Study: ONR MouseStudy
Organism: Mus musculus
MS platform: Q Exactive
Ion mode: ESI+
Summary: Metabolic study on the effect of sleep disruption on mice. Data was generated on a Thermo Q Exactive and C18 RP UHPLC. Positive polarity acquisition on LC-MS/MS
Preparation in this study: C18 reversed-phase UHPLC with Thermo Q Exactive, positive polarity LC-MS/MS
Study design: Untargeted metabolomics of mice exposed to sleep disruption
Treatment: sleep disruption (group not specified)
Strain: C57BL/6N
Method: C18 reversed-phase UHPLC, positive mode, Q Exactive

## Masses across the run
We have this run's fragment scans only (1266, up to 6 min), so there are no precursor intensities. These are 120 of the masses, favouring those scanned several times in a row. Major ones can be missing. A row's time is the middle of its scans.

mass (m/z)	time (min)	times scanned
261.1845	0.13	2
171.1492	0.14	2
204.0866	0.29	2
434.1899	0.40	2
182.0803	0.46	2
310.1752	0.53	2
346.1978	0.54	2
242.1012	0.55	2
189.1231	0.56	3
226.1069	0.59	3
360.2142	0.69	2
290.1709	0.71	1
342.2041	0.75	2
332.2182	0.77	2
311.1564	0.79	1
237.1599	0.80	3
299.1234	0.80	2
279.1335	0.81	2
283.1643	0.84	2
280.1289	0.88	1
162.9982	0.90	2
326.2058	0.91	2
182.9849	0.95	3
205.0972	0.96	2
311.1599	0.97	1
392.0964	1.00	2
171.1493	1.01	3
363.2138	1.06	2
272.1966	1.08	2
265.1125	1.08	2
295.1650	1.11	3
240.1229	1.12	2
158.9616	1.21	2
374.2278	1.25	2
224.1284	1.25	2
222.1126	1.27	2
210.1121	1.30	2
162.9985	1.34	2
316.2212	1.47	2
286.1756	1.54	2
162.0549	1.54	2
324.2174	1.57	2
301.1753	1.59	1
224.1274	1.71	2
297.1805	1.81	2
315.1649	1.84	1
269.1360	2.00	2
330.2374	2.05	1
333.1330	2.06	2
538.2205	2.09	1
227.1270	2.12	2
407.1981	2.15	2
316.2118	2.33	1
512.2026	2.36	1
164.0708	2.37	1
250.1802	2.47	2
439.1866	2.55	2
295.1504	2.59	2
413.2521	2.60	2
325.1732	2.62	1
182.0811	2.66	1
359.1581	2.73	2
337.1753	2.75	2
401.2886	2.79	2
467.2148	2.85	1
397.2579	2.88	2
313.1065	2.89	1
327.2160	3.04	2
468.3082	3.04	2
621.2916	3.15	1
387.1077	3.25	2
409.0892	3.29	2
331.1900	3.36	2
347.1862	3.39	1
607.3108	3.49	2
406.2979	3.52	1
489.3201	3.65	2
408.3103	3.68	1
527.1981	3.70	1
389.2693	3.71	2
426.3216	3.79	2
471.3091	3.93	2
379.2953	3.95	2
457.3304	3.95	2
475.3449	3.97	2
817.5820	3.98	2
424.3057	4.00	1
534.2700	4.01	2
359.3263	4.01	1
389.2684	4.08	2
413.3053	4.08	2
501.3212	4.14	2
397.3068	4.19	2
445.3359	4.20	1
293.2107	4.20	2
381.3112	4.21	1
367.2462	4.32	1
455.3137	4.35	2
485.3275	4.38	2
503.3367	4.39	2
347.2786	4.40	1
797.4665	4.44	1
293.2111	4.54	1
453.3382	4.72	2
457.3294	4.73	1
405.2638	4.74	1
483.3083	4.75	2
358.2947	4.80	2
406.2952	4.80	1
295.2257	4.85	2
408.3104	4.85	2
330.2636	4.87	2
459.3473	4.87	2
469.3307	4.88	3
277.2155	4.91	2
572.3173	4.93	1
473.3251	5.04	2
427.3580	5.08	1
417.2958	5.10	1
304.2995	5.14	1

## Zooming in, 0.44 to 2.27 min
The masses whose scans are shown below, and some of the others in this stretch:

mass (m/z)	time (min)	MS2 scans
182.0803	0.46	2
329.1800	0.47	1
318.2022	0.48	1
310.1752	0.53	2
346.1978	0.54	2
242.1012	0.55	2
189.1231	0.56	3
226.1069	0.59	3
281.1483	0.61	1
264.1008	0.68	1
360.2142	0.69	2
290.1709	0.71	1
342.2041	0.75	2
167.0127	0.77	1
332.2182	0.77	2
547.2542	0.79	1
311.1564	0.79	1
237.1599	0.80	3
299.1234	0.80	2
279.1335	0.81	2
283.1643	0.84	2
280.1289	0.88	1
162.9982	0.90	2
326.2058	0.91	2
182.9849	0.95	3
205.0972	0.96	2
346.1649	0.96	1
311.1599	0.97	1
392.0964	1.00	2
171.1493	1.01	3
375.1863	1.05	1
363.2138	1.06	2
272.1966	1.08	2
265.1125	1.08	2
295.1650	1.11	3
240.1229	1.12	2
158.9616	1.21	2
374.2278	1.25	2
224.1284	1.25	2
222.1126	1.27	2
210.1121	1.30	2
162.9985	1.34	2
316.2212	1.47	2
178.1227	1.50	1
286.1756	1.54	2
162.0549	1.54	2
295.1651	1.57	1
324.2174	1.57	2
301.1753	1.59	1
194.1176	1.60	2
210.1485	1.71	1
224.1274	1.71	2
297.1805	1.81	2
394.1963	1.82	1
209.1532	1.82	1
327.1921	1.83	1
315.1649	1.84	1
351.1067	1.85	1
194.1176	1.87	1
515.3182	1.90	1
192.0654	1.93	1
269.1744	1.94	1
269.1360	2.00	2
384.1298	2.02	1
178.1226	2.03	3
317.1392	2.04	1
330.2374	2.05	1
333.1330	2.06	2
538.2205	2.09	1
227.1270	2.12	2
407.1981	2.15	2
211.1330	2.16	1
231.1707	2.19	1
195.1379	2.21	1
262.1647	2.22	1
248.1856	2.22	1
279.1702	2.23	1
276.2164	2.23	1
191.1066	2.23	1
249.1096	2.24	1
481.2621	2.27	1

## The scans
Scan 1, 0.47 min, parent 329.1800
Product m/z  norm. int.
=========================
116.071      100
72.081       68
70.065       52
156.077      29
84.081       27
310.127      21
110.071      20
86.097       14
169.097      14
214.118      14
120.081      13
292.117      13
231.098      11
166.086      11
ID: Likely formula C14H24N4O5 ([M+H]+, ion C14H25N4O5+).
Fragment ions:
231.098 C9H15N2O5+ (C5H10N2 lost)
214.118 C9H16N3O3+ (C5H9NO2 lost)
169.097 C8H13N2O2+ (C6H12N2O3 lost)
166.086 C9H12NO2+ (C5H13N3O3 lost)
156.077 C6H10N3O2+ (C8H15NO3 lost)
120.081 C8H10N+
116.071 C5H10NO2+
110.071 C5H8N3+
86.097 C5H12N+
84.081 C5H10N+
72.081 C4H10N+
70.065 C4H8N+
Chance of each structure for C14H24N4O5 [M+H]+:
Val-Asn-Pro, CC(C)C(N)C(=O)NC(CC(N)=O)C(=O)N1CCCC1C(=O)O (0.47)
other (0.53)

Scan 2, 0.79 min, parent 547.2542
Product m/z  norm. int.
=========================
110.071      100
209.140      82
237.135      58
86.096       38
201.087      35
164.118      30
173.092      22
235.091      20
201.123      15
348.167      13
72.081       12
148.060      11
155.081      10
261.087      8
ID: Likely formula C25H34N6O8 ([M+H]+, ion C25H35N6O8+). Likely class: Polypeptides.
Fragment ions:
209.140 C10H17N4O+
201.123 C9H17N2O3+
201.087 C8H13N2O4+
173.092 C7H13N2O3+
164.118 C9H14N3+
155.081 C7H11N2O2+
148.060 C5H10NO4+
110.071 C5H8N3+
86.096 C5H12N+
72.081 C4H10N+
Chance of each structure for C25H34N6O8 [M+H]+:
CC(C)C(NC(=O)C(N)Cc1cnc[nH]1)C(=O)NC(CCC(=O)O)C(=O)NC(Cc1ccc(O)cc1)C(=O)O (in silico) (0.22)
other (0.78)

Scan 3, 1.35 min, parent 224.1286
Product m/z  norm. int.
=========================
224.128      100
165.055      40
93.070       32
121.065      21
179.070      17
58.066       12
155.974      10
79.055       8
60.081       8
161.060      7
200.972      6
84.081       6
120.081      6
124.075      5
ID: The ion is C12H18NO3+.
Fragment ions:
224.128 C12H18NO3+ (precursor)
179.070 C10H11O3+ (C2H7N lost)
165.055 C9H9O3+ (C3H9N lost)
161.060 C10H9O2+
124.075 C7H10NO+ (C5H8O2 lost)
121.065 C8H9O+ (C4H9NO2 lost)
120.081 C8H10N+ (C4H8O3 lost)
93.070 C7H9+ (C5H9NO3 lost)
84.081 C5H10N+ (C7H8O3 lost)
79.055 C6H7+ (C6H11NO3 lost)
60.081 C3H10N+ (C9H8O3 lost)
58.066 C3H8N+ (C9H10O3 lost)

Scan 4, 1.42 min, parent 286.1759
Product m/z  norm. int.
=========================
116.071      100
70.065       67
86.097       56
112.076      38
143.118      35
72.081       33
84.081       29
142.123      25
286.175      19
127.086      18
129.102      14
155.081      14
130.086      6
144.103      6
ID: Likely formula C13H23N3O4 ([M+H]+, ion C13H24N3O4+).
Fragment ions:
286.175 C13H24N3O4+ (precursor)
155.081 C7H11N2O2+ (C6H13NO2 lost)
144.103 C7H14NO2+ (C6H10N2O2 lost)
143.118 C7H15N2O+ (C6H9NO3 lost)
142.123 C8H16NO+ (C5H8N2O3 lost)
130.086 C6H12NO2+ (C7H12N2O2 lost)
129.102 C6H13N2O+ (C7H11NO3 lost)
127.086 C6H11N2O+ (C7H13NO3 lost)
116.071 C5H10NO2+ (C8H14N2O2 lost)
112.076 C6H10NO+ (C7H14N2O3 lost)
86.097 C5H12N+
84.081 C5H10N+
72.081 C4H10N+
70.065 C4H8N+
Chance of each structure for C13H23N3O4 [M+H]+:
Gly-Pro-Ile, CCC(C)C(NC(=O)C1CCCN1C(=O)CN)C(=O)O (0.14)
Gly-Pro-Leu, CC(C)CC(NC(=O)C1CCCN1C(=O)CN)C(=O)O (0.10)
other (0.76)

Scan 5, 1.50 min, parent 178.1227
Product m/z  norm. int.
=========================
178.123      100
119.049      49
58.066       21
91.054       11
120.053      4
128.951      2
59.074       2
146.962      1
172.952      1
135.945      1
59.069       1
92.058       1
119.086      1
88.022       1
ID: The ion is C11H16NO+. Likely class: Benzene and substituted derivatives.
Fragment ions:
178.123 C11H16NO+ (precursor)
119.049 C8H7O+ (C3H9N lost)
91.054 C7H7+ (C4H9NO lost)
58.066 C3H8N+ (C8H8O lost)
Chance of each structure for C11H16NO [M]+:
(3-formylphenyl)methyl-trimethylazanium, C[N+](C)(C)Cc1cccc(C=O)c1 (0.34)
(2-formylphenyl)methyl-trimethylazanium, C[N+](C)(C)Cc1ccccc1C=O (0.27)
trimethyl(phenacyl)azanium, C[N+](C)(C)CC(=O)c1ccccc1 (0.16)
(4-formylphenyl)methyl-trimethylazanium, C[N+](C)(C)Cc1ccc(C=O)cc1 (0.04)
other (0.19)

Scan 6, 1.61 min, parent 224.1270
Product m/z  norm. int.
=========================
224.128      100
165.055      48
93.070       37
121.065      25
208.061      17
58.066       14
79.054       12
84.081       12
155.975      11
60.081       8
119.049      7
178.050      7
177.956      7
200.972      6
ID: The ion is C12H18NO3+.
Fragment ions:
224.128 C12H18NO3+ (precursor)
165.055 C9H9O3+ (C3H9N lost)
121.065 C8H9O+ (C4H9NO2 lost)
119.049 C8H7O+ (C4H11NO2 lost)
93.070 C7H9+ (C5H9NO3 lost)
84.081 C5H10N+ (C7H8O3 lost)
79.054 C6H7+ (C6H11NO3 lost)
60.081 C3H10N+ (C9H8O3 lost)
58.066 C3H8N+ (C9H10O3 lost)

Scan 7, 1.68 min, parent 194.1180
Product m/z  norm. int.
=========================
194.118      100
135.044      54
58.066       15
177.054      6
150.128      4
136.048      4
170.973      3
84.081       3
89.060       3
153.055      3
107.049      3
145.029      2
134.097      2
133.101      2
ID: The ion is C11H16NO2+.
Fragment ions:
194.118 C11H16NO2+ (precursor)
150.128 C10H16N+ (CO2 lost)
135.044 C8H7O2+ (C3H9N lost)
134.097 C9H12N+ (C2H4O2 lost)
107.049 C7H7O+ (C4H9NO lost)
84.081 C5H10N+ (C6H6O2 lost)
58.066 C3H8N+ (C8H8O2 lost)
Chance of each structure for C11H16NO2 [M]+:
(4-carboxyphenyl)methyl-trimethylazanium, C[N+](C)(C)Cc1ccc(C(=O)O)cc1 (0.15)
other (0.85)

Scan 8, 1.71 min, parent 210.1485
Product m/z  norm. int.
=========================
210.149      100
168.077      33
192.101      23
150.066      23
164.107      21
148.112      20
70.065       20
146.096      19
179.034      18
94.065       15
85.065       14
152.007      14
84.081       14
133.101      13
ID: Tentative composition C12H20NO2+.
Fragment ions:
210.149 C12H20NO2+ (precursor)
164.107 C10H14NO+ (C2H6O lost)
148.112 C10H14N+ (C2H6O2 lost)
146.096 C10H12N+
94.065 C6H8N+ (C6H12O2 lost)
85.065 C5H9O+ (C7H11NO lost)
84.081 C5H10N+ (C7H10O2 lost)
70.065 C4H8N+ (C8H12O2 lost)

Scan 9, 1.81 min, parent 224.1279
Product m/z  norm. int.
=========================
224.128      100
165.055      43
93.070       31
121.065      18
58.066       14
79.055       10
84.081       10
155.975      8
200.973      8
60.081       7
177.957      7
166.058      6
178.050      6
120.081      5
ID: The ion is C12H18NO3+.
Fragment ions:
224.128 C12H18NO3+ (precursor)
165.055 C9H9O3+ (C3H9N lost)
121.065 C8H9O+ (C4H9NO2 lost)
120.081 C8H10N+ (C4H8O3 lost)
93.070 C7H9+ (C5H9NO3 lost)
84.081 C5H10N+ (C7H8O3 lost)
79.055 C6H7+ (C6H11NO3 lost)
60.081 C3H10N+ (C9H8O3 lost)
58.066 C3H8N+ (C9H10O3 lost)

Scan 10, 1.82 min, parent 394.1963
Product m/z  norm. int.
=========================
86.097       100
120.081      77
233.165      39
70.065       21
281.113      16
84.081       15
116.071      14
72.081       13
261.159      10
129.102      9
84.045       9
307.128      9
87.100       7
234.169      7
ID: Likely formula C19H27N3O6 ([M+H]+, ion C19H28N3O6+). Likely class: Carboxylic acids and derivatives.
Fragment ions:
307.128 C15H19N2O5+ (C4H9NO lost)
281.113 C13H17N2O5+ (C6H11NO lost)
261.159 C15H21N2O2+ (C4H7NO4 lost)
233.165 C14H21N2O+ (C5H7NO5 lost)
129.102 C6H13N2O+
120.081 C8H10N+
116.071 C5H10NO2+
86.097 C5H12N+
84.081 C5H10N+
84.045 C4H6NO+
72.081 C4H10N+
70.065 C4H8N+
Chance of each structure for C19H27N3O6 [M+H]+:
Ile-Phe-Asp, CCC(C)C(N)C(=O)NC(Cc1ccccc1)C(=O)NC(CC(=O)O)C(=O)O (0.51)
Leu-Phe-Asp, CC(C)CC(N)C(=O)NC(Cc1ccccc1)C(=O)NC(CC(=O)O)C(=O)O (0.09)
other (0.40)

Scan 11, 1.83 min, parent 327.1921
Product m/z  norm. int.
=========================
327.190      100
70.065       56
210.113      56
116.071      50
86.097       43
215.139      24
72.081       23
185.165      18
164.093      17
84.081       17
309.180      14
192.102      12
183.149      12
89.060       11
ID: Tentative composition C16H27N2O5+. This scan alone may not settle the call.
Fragment ions:
327.190 C16H27N2O5+ (precursor)
309.180 C16H25N2O4+ (H2O lost)
215.139 C10H19N2O3+ (C6H8O2 lost)
210.113 C11H16NO3+ (C5H11NO2 lost)
192.102 C11H14NO2+ (C5H13NO3 lost)
185.165 C10H21N2O+ (C6H6O4 lost)
183.149 C10H19N2O+ (C6H8O4 lost)
116.071 C5H10NO2+
89.060 C4H9O2+
86.097 C5H12N+
84.081 C5H10N+
72.081 C4H10N+
70.065 C4H8N+

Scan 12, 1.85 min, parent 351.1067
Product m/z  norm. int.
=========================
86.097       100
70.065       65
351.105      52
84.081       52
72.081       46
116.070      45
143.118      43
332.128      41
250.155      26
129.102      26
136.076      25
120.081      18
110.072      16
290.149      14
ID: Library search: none. Tentative formulas, best first: C11H20N4O7P+, score 0.09. Small ions: 136.076 C8H10NO+, 120.081 C8H10N+, 116.070 C5H10NO2+, 86.097 C5H12N+, 84.081 C5H10N+, 72.081 C4H10N+, 70.065 C4H8N+. Commonly read as 136.076 (tyrosine immonium), 120.081 (phenylalanine immonium), 86.097 (leucine or isoleucine immonium), though other structures fit.

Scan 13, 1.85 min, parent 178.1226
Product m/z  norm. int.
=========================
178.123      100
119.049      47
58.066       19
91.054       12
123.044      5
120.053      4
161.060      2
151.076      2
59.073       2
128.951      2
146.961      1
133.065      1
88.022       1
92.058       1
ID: The ion is C11H16NO+. Likely class: Benzene and substituted derivatives.
Fragment ions:
178.123 C11H16NO+ (precursor)
119.049 C8H7O+ (C3H9N lost)
91.054 C7H7+ (C4H9NO lost)
58.066 C3H8N+ (C8H8O lost)
Chance of each structure for C11H16NO [M]+:
(3-formylphenyl)methyl-trimethylazanium, C[N+](C)(C)Cc1cccc(C=O)c1 (0.34)
(2-formylphenyl)methyl-trimethylazanium, C[N+](C)(C)Cc1ccccc1C=O (0.27)
trimethyl(phenacyl)azanium, C[N+](C)(C)CC(=O)c1ccccc1 (0.16)
(4-formylphenyl)methyl-trimethylazanium, C[N+](C)(C)Cc1ccc(C=O)cc1 (0.04)
other (0.19)

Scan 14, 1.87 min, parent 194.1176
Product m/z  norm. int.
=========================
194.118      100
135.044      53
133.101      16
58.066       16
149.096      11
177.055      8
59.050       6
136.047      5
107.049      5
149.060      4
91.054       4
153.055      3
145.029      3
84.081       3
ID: The ion is C11H16NO2+.
Fragment ions:
194.118 C11H16NO2+ (precursor)
149.096 C10H13O+ (CH3NO lost)
149.060 C9H9O2+ (C2H7N lost)
135.044 C8H7O2+ (C3H9N lost)
107.049 C7H7O+ (C4H9NO lost)
91.054 C7H7+ (C4H9NO2 lost)
84.081 C5H10N+ (C6H6O2 lost)
59.050 C3H7O+ (C8H9NO lost)
58.066 C3H8N+ (C8H8O2 lost)

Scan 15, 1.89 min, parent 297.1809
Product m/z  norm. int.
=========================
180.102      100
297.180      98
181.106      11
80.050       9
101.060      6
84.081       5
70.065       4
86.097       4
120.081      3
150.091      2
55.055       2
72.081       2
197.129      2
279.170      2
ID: Tentative composition C15H25N2O4+. Another ion of the same compound would help confirm this.
Fragment ions:
297.180 C15H25N2O4+ (precursor)
180.102 C10H14NO2+ (C5H11NO2 lost)
101.060 C5H9O2+ (C10H16N2O2 lost)
84.081 C5H10N+
80.050 C5H6N+

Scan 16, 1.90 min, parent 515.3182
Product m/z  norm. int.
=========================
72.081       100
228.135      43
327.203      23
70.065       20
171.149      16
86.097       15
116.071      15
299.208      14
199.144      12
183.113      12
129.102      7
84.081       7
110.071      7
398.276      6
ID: Likely formula C23H42N6O7 ([M+H]+, ion C23H43N6O7+). Likely class: Carboxylic acids and derivatives.
Fragment ions:
398.276 C19H36N5O4+ (C4H7NO3 lost)
327.203 C15H27N4O4+ (C8H16N2O3 lost)
299.208 C14H27N4O3+
228.135 C10H18N3O3+
199.144 C10H19N2O2+
183.113 C9H15N2O2+
171.149 C9H19N2O+
129.102 C6H13N2O+
116.071 C5H10NO2+
110.071 C5H8N3+
86.097 C5H12N+
84.081 C5H10N+
72.081 C4H10N+
70.065 C4H8N+
Chance of each structure for C23H42N6O7 [M+H]+:
CC(NC(=O)C(NC(=O)C(C)NC(=O)CNC(=O)C(NC(=O)C(N)C(C)C)C(C)C)C(C)C)C(=O)O (in silico) (0.13)
other (0.87)

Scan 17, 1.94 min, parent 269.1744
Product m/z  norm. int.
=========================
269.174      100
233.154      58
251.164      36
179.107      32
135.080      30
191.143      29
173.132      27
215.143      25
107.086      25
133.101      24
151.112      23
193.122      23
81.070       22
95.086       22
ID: Likely formula C15H24O4 ([M+H]+, ion C15H25O4+).
Fragment ions:
269.174 C15H25O4+ (precursor)
251.164 C15H23O3+ (H2O lost)
233.154 C15H21O2+ (2 H2O lost)
215.143 C15H19O+ (3 H2O lost)
193.122 C12H17O2+ (C3H8O2 lost)
191.143 C13H19O+ (C2H6O3 lost)
179.107 C11H15O2+ (C4H10O2 lost)
173.132 C13H17+
151.112 C10H15O+ (C5H10O3 lost)
135.080 C9H11O+ (C6H14O3 lost)
107.086 C8H11+ (C7H14O4 lost)
95.086 C7H11+ (C8H14O4 lost)
81.070 C6H9+ (C9H16O4 lost)
Chance of each structure for C15H24O4 [M+H]+:
Deoxydihydro-artemisinin, CC1CCC2C(C)C(O)OC3OC4(C)CCC1C32O4 (0.10)
CC1CCC2C(C)COC3OC4(C)CCC1C32OO4 (0.03)
other (0.87)

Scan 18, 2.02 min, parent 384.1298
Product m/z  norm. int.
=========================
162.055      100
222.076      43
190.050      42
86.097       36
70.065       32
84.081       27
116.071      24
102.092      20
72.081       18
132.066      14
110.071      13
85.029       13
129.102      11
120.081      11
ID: Likely formula C17H21NO9 ([M+H]+, ion C17H22NO9+).
Fragment ions:
222.076 C11H12NO4+ (C6H10O5 lost)
190.050 C10H8NO3+ (C7H14O6 lost)
162.055 C9H8NO2+
132.066 C5H10NO3+
120.081 C8H10N+
116.071 C5H10NO2+
102.092 C5H12NO+
86.097 C5H12N+
85.029 C4H5O2+
84.081 C5H10N+
72.081 C4H10N+
70.065 C4H8N+

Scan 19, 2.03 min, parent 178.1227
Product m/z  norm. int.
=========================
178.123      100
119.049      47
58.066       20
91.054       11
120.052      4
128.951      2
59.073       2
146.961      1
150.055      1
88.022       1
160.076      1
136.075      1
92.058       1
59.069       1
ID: The ion is C11H16NO+. Likely class: Benzene and substituted derivatives.
Fragment ions:
178.123 C11H16NO+ (precursor)
119.049 C8H7O+ (C3H9N lost)
91.054 C7H7+ (C4H9NO lost)
58.066 C3H8N+ (C8H8O lost)
Chance of each structure for C11H16NO [M]+:
(3-formylphenyl)methyl-trimethylazanium, C[N+](C)(C)Cc1cccc(C=O)c1 (0.34)
(2-formylphenyl)methyl-trimethylazanium, C[N+](C)(C)Cc1ccccc1C=O (0.27)
trimethyl(phenacyl)azanium, C[N+](C)(C)CC(=O)c1ccccc1 (0.16)
(4-formylphenyl)methyl-trimethylazanium, C[N+](C)(C)Cc1ccc(C=O)cc1 (0.04)
other (0.19)

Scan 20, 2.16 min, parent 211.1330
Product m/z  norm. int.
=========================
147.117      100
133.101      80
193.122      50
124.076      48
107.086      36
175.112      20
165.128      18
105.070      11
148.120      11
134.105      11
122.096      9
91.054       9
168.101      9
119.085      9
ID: The ion is C12H19O3+.
Fragment ions:
193.122 C12H17O2+ (H2O lost)
175.112 C12H15O+ (2 H2O lost)
165.128 C11H17O+ (CH2O2 lost)
147.117 C11H15+ (CH2O2 + H2O lost)
119.085 C9H11+ (C3H8O3 lost)
107.086 C8H11+ (C4H8O3 lost)
105.070 C8H9+ (C4H10O3 lost)
91.054 C7H7+ (C5H12O3 lost)

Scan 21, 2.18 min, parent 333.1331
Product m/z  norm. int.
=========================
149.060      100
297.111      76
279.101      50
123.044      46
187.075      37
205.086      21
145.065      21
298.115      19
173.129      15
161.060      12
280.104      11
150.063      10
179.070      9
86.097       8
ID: The ion is C18H21O6+.
Fragment ions:
297.111 C18H17O4+ (2 H2O lost)
279.101 C18H15O3+ (3 H2O lost)
205.086 C12H13O3+ (C6H8O3 lost)
187.075 C12H11O2+ (C6H10O4 lost)
179.070 C10H11O3+ (C8H10O3 lost)
161.060 C10H9O2+ (C8H12O4 lost)
149.060 C9H9O2+ (C9H12O4 lost)
145.065 C10H9O+ (C8H12O5 lost)
123.044 C7H7O2+

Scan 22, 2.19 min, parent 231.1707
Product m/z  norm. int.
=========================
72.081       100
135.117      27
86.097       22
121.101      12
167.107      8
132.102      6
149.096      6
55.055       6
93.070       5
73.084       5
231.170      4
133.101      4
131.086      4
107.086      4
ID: Likely formula C11H22N2O3 ([M+H]+, ion C11H23N2O3+). Likely class: Carboxylic acids and derivatives.
Fragment ions:
231.170 C11H23N2O3+ (precursor)
167.107 C10H15O2+
149.096 C10H13O+
135.117 C10H15+
132.102 C6H14NO2+ (C5H9NO lost)
93.070 C7H9+
86.097 C5H12N+ (C6H11NO3 lost)
72.081 C4H10N+ (C7H13NO3 lost)
55.055 C4H7+ (C7H16N2O3 lost)

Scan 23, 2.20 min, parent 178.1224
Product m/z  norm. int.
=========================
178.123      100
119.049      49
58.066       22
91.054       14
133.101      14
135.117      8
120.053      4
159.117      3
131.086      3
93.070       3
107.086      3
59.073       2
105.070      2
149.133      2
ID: The ion is C11H16NO+.
Fragment ions:
178.123 C11H16NO+ (precursor)
135.117 C10H15+ (HNCO lost)
131.086 C10H11+ (CH5NO lost)
119.049 C8H7O+ (C3H9N lost)
107.086 C8H11+ (C3H5NO lost)
105.070 C8H9+ (C3H7NO lost)
93.070 C7H9+ (C4H7NO lost)
91.054 C7H7+ (C4H9NO lost)
58.066 C3H8N+ (C8H8O lost)
Chance of each structure for C11H16NO [M]+:
(2-formylphenyl)methyl-trimethylazanium, C[N+](C)(C)Cc1ccccc1C=O (0.16)
trimethyl(phenacyl)azanium, C[N+](C)(C)CC(=O)c1ccccc1 (0.09)
(3-formylphenyl)methyl-trimethylazanium, C[N+](C)(C)Cc1cccc(C=O)c1 (0.06)
other (0.69)

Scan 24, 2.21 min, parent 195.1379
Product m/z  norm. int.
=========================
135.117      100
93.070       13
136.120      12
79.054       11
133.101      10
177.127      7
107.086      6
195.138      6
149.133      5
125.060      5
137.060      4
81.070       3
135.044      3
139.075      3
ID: The ion is C12H19O2+.
Fragment ions:
195.138 C12H19O2+ (precursor)
177.127 C12H17O+ (H2O lost)
149.133 C11H17+ (CH2O2 lost)
135.117 C10H15+ (C2H4O2 lost)
125.060 C7H9O2+ (C5H10 lost)
107.086 C8H11+ (C4H8O2 lost)
93.070 C7H9+ (C5H10O2 lost)
79.054 C6H7+ (C6H12O2 lost)

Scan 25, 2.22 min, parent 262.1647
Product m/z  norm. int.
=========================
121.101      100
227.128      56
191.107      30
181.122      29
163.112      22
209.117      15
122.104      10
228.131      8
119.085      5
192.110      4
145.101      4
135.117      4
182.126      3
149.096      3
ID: The ion is C12H24NO5+.
Fragment ions:
227.128 C12H19O4+ (H2O + NH3 lost)
209.117 C12H17O3+ (2 H2O + NH3 lost)
191.107 C12H15O2+
181.122 C11H17O2+
163.112 C11H15O+
119.085 C9H11+

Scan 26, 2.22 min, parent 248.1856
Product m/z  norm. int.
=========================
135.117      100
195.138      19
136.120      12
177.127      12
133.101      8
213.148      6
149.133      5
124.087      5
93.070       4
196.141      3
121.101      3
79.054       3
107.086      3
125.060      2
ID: Likely formula C12H22O4 ([M+NH4]+, ion C12H26NO4+).
Fragment ions:
213.148 C12H21O3+ (H2O + NH3 lost)
195.138 C12H19O2+ (2 H2O + NH3 lost)
177.127 C12H17O+
149.133 C11H17+
135.117 C10H15+

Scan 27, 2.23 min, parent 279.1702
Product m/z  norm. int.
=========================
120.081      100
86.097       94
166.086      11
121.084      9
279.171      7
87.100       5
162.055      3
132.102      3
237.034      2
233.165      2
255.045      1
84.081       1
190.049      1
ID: Level 2: H-Leu-Phe-OH | C15H22N2O3 | [M+H]+ | c1ccccc1CC(NC(=O)C(N)CC(C)C)C(=O)O Could also be H-Phe-Leu-OH (CC(C)CC(NC(=O)C(N)Cc1ccccc1)C(=O)O). Belongs to Organic acids and derivatives / Carboxylic acids and derivatives.
Fragment ions:
279.171 C15H23N2O3+ (precursor)
166.086 C9H12NO2+ (C6H11NO lost)
120.081 C8H10N+ (C7H13NO3 lost)
86.097 C5H12N+ (C10H11NO3 lost)
84.081 C5H10N+ (C10H13NO3 lost)

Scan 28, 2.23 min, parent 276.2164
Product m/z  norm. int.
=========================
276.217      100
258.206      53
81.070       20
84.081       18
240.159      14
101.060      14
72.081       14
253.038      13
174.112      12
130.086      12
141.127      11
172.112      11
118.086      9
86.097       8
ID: Tentative composition C14H30NO4+.
Fragment ions:
276.217 C14H30NO4+ (precursor)
258.206 C14H28NO3+ (H2O lost)
174.112 C8H16NO3+ (C6H14O lost)
141.127 C9H17O+ (C5H13NO3 lost)
130.086 C6H12NO2+ (C8H18O2 lost)
118.086 C5H12NO2+ (C9H18O2 lost)
101.060 C5H9O2+ (C9H21NO2 lost)
86.097 C5H12N+ (C9H18O4 lost)
84.081 C5H10N+ (C9H20O4 lost)
81.070 C6H9+
72.081 C4H10N+
Chance of each structure for C14H29NO4 [M+H]+:
CCOCCCCCCN1CC(O)C(O)C(O)C1C (0.05)
2-(hydroxymethyl)-2-octylpiperidine-3,4,5-triol, CCCCCCCCC1(CO)NCC(O)C(O)C1O (0.04)
CCCCCCCCC(O)C1NC(CO)C(O)C1O (0.03)
other (0.88)

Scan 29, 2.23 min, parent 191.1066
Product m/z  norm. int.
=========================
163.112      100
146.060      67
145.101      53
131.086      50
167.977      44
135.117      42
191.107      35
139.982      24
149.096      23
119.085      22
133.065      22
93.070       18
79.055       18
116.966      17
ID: The ion is C12H15O2+.
Fragment ions:
191.107 C12H15O2+ (precursor)
163.112 C11H15O+ (CO lost)
149.096 C10H13O+ (C2H2O lost)
145.101 C11H13+ (CH2O2 lost)
135.117 C10H15+ (C2O2 lost)
133.065 C9H9O+ (C3H6O lost)
131.086 C10H11+ (C2H4O2 lost)
119.085 C9H11+ (C3H4O2 lost)
93.070 C7H9+ (C5H6O2 lost)
79.055 C6H7+ (C6H8O2 lost)

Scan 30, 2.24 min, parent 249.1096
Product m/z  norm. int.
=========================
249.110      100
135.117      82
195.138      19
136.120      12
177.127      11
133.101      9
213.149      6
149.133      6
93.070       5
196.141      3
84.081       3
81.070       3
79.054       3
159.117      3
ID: The ion is C12H18NaO4+. Another ion of the same compound would help confirm this.
Fragment ions:
249.110 C12H18NaO4+ (precursor)
135.117 C10H15+ (C2H3NaO4 lost)
93.070 C7H9+ (C5H9NaO4 lost)

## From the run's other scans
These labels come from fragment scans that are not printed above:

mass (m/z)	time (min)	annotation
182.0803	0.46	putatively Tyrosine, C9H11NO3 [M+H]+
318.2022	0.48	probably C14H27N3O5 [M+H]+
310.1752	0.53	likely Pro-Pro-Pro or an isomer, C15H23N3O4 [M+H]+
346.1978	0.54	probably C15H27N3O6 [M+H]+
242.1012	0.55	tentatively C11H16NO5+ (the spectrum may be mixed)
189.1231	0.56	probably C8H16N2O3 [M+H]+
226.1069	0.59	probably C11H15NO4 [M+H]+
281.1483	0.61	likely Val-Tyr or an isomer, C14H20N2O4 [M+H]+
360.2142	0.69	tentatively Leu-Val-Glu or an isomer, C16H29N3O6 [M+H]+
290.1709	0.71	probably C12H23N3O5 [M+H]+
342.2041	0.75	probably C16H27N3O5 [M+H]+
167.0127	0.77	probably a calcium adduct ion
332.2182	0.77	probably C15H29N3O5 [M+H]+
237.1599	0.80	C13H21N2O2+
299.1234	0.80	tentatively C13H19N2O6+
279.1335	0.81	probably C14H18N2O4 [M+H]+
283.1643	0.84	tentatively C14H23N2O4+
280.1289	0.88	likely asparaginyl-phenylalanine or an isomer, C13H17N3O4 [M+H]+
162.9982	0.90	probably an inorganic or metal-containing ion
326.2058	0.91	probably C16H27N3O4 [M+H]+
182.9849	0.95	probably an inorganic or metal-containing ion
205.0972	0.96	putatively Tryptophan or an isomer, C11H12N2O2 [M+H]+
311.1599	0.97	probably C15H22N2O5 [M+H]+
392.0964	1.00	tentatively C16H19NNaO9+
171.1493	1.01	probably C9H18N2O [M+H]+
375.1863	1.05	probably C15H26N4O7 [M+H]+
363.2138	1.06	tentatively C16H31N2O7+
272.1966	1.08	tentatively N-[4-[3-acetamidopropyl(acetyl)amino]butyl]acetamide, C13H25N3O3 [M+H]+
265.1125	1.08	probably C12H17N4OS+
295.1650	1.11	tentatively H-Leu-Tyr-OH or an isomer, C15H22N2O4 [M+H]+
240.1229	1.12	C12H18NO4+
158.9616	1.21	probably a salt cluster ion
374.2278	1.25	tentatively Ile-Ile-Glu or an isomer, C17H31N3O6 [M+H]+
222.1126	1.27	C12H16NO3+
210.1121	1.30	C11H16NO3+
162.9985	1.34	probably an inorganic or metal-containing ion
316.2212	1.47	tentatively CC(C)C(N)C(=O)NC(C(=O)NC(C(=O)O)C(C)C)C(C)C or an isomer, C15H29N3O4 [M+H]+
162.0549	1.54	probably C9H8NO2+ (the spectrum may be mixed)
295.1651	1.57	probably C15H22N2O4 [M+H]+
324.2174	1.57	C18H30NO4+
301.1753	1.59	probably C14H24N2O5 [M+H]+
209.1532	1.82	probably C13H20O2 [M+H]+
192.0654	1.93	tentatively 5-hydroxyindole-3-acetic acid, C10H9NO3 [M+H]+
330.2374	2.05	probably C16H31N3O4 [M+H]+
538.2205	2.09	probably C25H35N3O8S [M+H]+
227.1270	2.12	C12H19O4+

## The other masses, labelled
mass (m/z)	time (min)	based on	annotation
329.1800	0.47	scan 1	probably C14H24N4O5 [M+H]+
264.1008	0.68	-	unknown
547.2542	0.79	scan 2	probably C25H34N6O8 [M+H]+
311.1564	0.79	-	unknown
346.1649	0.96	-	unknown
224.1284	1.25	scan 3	C12H18NO3+
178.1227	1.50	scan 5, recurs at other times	C11H16NO+ (perhaps background, or a peak's tail)
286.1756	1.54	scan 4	probably C13H23N3O4 [M+H]+
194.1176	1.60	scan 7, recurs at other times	C11H16NO2+ (perhaps background, or a peak's tail)
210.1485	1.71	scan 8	tentatively C12H20NO2+
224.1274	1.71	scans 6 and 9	C12H18NO3+
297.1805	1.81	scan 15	tentatively C15H25N2O4+
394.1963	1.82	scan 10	probably C19H27N3O6 [M+H]+
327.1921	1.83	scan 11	tentatively C16H27N2O5+
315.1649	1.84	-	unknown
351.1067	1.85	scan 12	unknown
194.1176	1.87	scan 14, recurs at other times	C11H16NO2+ (perhaps background, or a peak's tail)
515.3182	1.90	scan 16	probably C23H42N6O7 [M+H]+
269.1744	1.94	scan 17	probably C15H24O4 [M+H]+
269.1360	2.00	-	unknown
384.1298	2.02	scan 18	probably C17H21NO9 [M+H]+
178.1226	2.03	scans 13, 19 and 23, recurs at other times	C11H16NO+ (perhaps background, or a peak's tail)
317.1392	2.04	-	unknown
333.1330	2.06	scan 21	C18H21O6+
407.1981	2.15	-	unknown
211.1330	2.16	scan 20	C12H19O3+
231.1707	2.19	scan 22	probably C11H22N2O3 [M+H]+
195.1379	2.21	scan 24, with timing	probably [M+H-2H2O]+ of the molecule that gives 248.1856 (C12H22O4)
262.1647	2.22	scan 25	C12H24NO5+
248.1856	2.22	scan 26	probably C12H22O4 [M+NH4]+
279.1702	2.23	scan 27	putatively H-Leu-Phe-OH or an isomer, C15H22N2O3 [M+H]+
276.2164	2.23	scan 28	tentatively C14H30NO4+
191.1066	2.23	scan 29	C12H15O2+
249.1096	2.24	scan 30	probably C12H18NaO4+
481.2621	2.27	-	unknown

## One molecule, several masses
- At 2.22 min, 2 masses probably come from one molecule, C12H22O4: 248.1856 [M+NH4]+ and 195.1379 [M+H-2H2O]+.